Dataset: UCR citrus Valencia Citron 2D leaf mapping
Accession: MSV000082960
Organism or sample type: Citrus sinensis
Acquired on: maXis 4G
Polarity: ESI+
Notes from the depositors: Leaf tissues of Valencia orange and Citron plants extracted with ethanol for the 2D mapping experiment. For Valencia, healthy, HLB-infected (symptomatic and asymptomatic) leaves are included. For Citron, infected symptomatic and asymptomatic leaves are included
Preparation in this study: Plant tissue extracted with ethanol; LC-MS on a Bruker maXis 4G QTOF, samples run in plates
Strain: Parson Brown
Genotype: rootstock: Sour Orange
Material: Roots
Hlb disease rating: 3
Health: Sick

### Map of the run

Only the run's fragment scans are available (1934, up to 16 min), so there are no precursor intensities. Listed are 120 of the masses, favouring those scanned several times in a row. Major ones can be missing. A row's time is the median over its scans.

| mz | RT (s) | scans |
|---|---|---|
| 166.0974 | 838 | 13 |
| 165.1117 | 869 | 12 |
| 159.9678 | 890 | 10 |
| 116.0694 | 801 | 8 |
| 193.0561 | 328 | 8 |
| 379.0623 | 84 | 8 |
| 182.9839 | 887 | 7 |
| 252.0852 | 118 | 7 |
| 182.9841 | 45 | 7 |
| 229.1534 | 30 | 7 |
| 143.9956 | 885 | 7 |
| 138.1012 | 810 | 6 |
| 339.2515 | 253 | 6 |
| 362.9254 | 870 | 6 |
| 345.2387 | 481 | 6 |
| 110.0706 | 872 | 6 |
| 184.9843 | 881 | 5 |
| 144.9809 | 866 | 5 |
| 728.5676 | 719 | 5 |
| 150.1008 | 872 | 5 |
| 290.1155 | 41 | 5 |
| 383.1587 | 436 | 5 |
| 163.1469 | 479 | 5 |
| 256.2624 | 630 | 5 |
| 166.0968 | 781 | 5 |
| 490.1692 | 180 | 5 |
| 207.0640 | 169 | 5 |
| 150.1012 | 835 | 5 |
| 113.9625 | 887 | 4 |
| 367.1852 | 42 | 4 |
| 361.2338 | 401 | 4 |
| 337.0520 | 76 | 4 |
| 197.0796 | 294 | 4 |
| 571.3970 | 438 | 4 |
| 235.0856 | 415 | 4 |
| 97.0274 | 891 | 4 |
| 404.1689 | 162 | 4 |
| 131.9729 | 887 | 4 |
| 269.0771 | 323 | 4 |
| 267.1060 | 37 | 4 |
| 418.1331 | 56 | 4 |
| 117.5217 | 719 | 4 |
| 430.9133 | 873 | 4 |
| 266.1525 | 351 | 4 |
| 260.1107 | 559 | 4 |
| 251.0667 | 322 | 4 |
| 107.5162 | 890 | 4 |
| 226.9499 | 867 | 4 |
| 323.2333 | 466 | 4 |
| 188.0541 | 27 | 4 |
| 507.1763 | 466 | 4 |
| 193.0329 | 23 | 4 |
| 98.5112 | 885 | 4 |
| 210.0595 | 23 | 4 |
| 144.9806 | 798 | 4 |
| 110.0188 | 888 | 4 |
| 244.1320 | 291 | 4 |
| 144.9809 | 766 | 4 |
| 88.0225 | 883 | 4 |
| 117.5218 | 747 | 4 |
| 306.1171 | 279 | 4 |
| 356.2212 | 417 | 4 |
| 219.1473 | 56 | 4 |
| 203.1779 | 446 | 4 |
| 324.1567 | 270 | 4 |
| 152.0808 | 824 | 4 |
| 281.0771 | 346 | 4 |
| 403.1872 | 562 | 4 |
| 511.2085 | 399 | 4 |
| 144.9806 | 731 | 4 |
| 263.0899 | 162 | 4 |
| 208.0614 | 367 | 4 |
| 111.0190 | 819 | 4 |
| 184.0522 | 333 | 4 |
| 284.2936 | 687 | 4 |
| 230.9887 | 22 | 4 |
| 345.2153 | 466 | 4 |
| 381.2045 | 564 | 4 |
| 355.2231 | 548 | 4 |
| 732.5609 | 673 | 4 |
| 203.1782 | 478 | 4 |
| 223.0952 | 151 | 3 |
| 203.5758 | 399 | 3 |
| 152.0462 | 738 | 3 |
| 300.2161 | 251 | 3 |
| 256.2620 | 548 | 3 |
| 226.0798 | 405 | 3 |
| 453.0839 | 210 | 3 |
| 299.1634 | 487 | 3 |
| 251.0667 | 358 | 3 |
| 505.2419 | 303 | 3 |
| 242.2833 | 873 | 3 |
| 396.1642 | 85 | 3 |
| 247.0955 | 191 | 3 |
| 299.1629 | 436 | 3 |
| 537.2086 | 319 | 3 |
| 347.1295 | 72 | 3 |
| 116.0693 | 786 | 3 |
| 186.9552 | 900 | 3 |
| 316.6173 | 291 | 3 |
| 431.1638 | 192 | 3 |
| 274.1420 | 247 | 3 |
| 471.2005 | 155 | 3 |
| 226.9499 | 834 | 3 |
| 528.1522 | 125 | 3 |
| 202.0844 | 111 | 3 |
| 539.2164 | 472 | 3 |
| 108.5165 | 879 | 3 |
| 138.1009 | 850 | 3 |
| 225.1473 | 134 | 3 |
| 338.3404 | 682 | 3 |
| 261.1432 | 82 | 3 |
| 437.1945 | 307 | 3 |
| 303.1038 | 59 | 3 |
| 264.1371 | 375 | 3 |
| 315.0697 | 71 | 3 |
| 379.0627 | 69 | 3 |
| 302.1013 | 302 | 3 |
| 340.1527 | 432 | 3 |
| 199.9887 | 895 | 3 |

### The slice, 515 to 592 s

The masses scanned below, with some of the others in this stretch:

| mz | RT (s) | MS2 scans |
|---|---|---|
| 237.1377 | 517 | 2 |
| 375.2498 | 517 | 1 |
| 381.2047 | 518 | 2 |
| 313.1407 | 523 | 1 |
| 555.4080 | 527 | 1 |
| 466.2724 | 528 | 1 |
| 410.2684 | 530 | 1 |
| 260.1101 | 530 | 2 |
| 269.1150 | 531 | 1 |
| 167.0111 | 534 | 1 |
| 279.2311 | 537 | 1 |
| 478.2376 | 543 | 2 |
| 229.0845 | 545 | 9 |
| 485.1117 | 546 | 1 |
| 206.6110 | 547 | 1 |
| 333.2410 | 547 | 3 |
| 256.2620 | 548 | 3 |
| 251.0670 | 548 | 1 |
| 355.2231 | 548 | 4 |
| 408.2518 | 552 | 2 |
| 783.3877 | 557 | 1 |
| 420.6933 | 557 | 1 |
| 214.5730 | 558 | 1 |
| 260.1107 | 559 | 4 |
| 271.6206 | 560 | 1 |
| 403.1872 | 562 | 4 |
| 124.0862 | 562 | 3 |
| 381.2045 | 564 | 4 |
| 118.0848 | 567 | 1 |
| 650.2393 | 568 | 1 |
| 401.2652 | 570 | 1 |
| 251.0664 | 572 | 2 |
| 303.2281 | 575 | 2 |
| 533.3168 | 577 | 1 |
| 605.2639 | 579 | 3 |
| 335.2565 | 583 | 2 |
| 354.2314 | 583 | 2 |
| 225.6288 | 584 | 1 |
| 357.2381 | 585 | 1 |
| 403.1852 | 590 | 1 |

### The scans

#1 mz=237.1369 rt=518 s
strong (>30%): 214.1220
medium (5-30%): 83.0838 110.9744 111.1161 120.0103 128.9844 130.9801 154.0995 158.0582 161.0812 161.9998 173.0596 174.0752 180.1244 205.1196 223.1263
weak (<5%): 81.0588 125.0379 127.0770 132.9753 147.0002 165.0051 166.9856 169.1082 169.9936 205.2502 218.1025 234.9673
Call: Small ions: 111.1161 C8H15+, 83.0838 C6H11+.

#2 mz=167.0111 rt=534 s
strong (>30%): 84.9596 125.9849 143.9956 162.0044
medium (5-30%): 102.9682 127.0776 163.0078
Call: Reads as inorganic or metal-containing ion. Confidence 0.80.

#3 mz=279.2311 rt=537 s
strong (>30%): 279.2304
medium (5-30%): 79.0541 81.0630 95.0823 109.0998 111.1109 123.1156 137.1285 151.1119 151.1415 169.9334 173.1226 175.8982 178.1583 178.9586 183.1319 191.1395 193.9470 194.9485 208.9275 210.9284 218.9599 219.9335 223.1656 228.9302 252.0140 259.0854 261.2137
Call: Ion formula probably C18H31O2+.

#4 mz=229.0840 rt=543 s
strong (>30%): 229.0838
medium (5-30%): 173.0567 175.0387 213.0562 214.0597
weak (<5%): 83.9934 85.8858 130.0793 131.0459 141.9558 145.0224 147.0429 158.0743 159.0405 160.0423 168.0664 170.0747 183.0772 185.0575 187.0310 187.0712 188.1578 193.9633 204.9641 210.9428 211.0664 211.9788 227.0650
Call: The ion is C14H13O3+.

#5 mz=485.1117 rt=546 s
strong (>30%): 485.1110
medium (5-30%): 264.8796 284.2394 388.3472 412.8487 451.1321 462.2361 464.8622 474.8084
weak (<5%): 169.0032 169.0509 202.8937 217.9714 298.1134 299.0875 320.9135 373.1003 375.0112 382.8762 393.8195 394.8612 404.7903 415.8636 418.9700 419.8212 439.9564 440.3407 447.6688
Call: Ion formula probably C23H21F3N2NaO3S+. This ion alone may not settle the call.

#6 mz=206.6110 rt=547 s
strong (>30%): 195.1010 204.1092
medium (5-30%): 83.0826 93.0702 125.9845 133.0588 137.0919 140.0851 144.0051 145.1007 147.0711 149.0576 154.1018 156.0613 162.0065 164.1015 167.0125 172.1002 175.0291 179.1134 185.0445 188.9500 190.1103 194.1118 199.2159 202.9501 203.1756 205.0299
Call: No confident match or formula.

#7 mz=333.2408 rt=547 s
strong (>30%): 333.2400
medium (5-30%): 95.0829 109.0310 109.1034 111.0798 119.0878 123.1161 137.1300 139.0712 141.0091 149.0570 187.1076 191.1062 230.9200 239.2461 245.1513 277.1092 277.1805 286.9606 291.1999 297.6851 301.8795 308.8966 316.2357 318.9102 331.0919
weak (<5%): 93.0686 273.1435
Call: The ion is C21H33O3+.

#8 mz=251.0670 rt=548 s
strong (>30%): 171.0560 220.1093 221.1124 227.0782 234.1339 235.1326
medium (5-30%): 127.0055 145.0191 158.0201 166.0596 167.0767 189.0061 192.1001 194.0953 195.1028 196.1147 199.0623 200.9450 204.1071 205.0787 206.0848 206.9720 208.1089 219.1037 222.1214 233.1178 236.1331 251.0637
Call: The ion is C14H12NaO3+. This ion alone may not settle the call. Much of the strong signal is not assigned to this ion.

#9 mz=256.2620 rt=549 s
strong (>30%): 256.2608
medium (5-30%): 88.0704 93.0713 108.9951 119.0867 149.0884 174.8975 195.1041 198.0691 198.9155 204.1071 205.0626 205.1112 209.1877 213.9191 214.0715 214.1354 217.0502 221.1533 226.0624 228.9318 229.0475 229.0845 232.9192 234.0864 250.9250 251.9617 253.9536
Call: Ion formula probably C16H34NO+. Much of the strong signal is not assigned to this ion.

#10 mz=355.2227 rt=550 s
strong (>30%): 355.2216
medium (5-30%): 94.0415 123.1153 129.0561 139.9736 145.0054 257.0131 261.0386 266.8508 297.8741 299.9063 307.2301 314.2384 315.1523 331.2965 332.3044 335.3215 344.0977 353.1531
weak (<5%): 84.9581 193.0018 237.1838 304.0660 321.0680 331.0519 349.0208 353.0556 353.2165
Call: Ion formula probably C21H32NaO3+. This ion alone may not settle the call.

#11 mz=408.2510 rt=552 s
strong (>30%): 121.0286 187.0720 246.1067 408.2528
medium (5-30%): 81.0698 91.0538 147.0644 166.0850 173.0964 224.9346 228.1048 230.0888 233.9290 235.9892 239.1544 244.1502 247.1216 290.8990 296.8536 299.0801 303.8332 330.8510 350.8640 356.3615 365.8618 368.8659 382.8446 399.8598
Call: Ion formula probably C26H34NO3+. This scan alone may not settle the call. Much of the strong signal is not assigned to this ion.

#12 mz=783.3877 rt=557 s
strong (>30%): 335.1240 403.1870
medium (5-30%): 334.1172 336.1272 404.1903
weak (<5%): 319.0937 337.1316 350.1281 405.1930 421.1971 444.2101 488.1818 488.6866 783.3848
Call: Ion formula probably C48H56NaO8+. Confidence 0.86. Likely class: Coumarins and derivatives.

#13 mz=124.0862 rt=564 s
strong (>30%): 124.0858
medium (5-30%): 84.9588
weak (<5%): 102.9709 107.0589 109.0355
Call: Ion C6H10N3+, likely [M+H]+ of C6H9N3; structure open.

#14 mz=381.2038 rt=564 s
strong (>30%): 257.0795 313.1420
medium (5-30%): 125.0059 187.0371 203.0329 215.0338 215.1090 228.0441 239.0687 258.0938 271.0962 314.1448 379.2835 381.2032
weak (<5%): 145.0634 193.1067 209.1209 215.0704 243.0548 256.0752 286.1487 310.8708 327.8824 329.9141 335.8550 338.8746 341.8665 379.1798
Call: Ion C24H29O4+, likely [M+H]+ of C24H28O4; structure open. Confidence 0.82. Likely class: Coumarins and derivatives.
Assigned peaks: 187.0371 C11H7O3+ (C13H22O lost) | 203.0329 C11H7O4+ (C13H22 lost) | 215.0338 C12H7O4+ (C12H22 lost) | 239.0687 C15H11O3+ (C9H18O lost) | 257.0795 C15H13O4+ (C9H16 lost) | 271.0962 C16H15O4+ (C8H14 lost) | 313.1420 C19H21O4+ (C5H8 lost) | 381.2032 C24H29O4+ (precursor)
Chance of each structure for C24H28O4 [M+H]+: Ponfolin, C=CC(C)(C)Oc1c2c(c(C(C)(C)C=C)c3oc(=O)ccc13)OC(C)(C)C=C2: 48% | Clausarin, C=CC(C)(C)c1cc2c(O)c3c(c(C(C)(C)C=C)c2oc1=O)OC(C)(C)C=C3: 6% | something else: 46%

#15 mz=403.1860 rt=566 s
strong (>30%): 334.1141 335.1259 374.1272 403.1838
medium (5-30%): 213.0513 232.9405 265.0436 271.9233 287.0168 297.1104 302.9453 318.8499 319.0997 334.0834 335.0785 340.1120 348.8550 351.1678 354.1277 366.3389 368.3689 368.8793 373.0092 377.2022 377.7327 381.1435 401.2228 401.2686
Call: Comes out with scan 14, and the two masses fit one molecule, C24H28O4, as [M+H]+ there and [M+Na]+ here. So this ion is probably C24H28NaO4+.

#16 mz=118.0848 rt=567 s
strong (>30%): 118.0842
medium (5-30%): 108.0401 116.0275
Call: Ion formula probably C5H12NO2+. This scan alone may not settle the call.

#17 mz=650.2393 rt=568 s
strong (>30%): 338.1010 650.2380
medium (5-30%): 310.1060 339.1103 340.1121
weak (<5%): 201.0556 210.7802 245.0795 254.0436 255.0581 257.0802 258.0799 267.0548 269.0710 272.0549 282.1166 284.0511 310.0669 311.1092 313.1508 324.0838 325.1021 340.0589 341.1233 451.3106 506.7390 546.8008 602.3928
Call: Ion C38H36NO9+, likely [M+H]+ of C38H35NO9; structure open. Confidence 0.73.
Assigned peaks: 245.0795 C14H13O4+ | 254.0436 C14H8NO4+ | 257.0802 C15H13O4+ | 258.0799 C7H16NO9+ | 272.0549 C14H10NO5+ | 282.1166 C10H20NO8+ | 310.1060 C18H16NO4+ | 324.0838 C18H14NO5+ | 338.1010 C19H16NO5+ | 339.1103 C19H17NO5+• | 650.2380 C38H36NO9+ (precursor)

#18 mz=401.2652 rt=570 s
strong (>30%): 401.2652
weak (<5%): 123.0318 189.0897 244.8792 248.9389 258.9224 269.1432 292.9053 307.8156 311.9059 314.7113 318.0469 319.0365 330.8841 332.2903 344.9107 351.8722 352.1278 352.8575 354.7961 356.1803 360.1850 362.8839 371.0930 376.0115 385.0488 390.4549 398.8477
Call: Ion formula probably C23H38NaO4+. This ion alone may not settle the call.

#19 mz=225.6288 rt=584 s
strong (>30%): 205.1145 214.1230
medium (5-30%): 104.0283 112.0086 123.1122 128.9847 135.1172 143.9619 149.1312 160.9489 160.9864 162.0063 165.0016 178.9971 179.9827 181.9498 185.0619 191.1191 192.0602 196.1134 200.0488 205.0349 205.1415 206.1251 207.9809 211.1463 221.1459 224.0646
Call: Unassigned.

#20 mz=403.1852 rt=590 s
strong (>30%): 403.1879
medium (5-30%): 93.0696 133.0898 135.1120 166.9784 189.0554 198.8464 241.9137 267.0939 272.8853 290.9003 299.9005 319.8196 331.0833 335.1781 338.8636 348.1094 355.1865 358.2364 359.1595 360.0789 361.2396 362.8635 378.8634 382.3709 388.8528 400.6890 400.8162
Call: Ion formula probably C24H28NaO4+. This ion alone may not settle the call. Much of the strong signal is not assigned to this ion.

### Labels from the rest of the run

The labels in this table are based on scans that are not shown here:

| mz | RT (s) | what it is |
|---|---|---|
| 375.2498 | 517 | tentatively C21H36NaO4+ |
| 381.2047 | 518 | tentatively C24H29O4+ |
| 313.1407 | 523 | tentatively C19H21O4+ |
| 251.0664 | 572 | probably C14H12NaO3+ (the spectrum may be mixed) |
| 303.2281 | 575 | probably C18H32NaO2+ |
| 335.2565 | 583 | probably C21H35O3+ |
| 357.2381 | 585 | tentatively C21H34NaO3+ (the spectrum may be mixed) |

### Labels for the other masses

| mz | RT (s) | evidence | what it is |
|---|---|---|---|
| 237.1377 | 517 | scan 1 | unknown |
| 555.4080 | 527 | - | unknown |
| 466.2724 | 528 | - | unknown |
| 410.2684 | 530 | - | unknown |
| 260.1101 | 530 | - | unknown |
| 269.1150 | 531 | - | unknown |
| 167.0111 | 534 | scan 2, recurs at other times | probably an inorganic or metal-containing ion (perhaps background, or a peak's tail) |
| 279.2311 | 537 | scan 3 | tentatively C18H31O2+ |
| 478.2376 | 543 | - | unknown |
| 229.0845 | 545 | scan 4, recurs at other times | probably C14H13O3+ (perhaps background, or a peak's tail) |
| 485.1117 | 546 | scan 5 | tentatively C23H21F3N2NaO3S+ |
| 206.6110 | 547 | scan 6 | unknown |
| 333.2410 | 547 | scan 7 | probably C21H33O3+ |
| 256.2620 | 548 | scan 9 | tentatively C16H34NO+ (the spectrum may be mixed) |
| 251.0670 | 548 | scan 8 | probably C14H12NaO3+ (the spectrum may be mixed) |
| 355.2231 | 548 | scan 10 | tentatively C21H32NaO3+ |
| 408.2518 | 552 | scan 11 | tentatively C26H34NO3+ (the spectrum may be mixed) |
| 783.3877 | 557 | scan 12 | tentatively C48H56NaO8+ |
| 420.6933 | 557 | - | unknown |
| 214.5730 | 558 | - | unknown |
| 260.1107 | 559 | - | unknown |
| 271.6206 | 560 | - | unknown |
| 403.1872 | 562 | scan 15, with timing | probably [M+Na]+ of the molecule that gives 381.2045 (C24H28O4) |
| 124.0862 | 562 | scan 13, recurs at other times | probably C6H9N3 [M+H]+ (perhaps background, or a peak's tail) |
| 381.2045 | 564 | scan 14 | probably C24H28O4 [M+H]+ |
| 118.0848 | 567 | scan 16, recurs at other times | tentatively C5H12NO2+ (perhaps background, or a peak's tail) |
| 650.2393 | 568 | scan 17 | probably C38H35NO9 [M+H]+ |
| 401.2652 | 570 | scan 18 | tentatively C23H38NaO4+ |
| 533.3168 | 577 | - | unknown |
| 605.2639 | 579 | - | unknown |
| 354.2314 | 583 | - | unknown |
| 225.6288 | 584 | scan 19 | unknown |
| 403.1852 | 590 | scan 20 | tentatively C24H28NaO4+ (the spectrum may be mixed) |

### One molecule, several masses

- At 564 s, 2 masses probably come from one molecule, C24H28O4: 381.2045 [M+H]+ and 403.1872 [M+Na]+.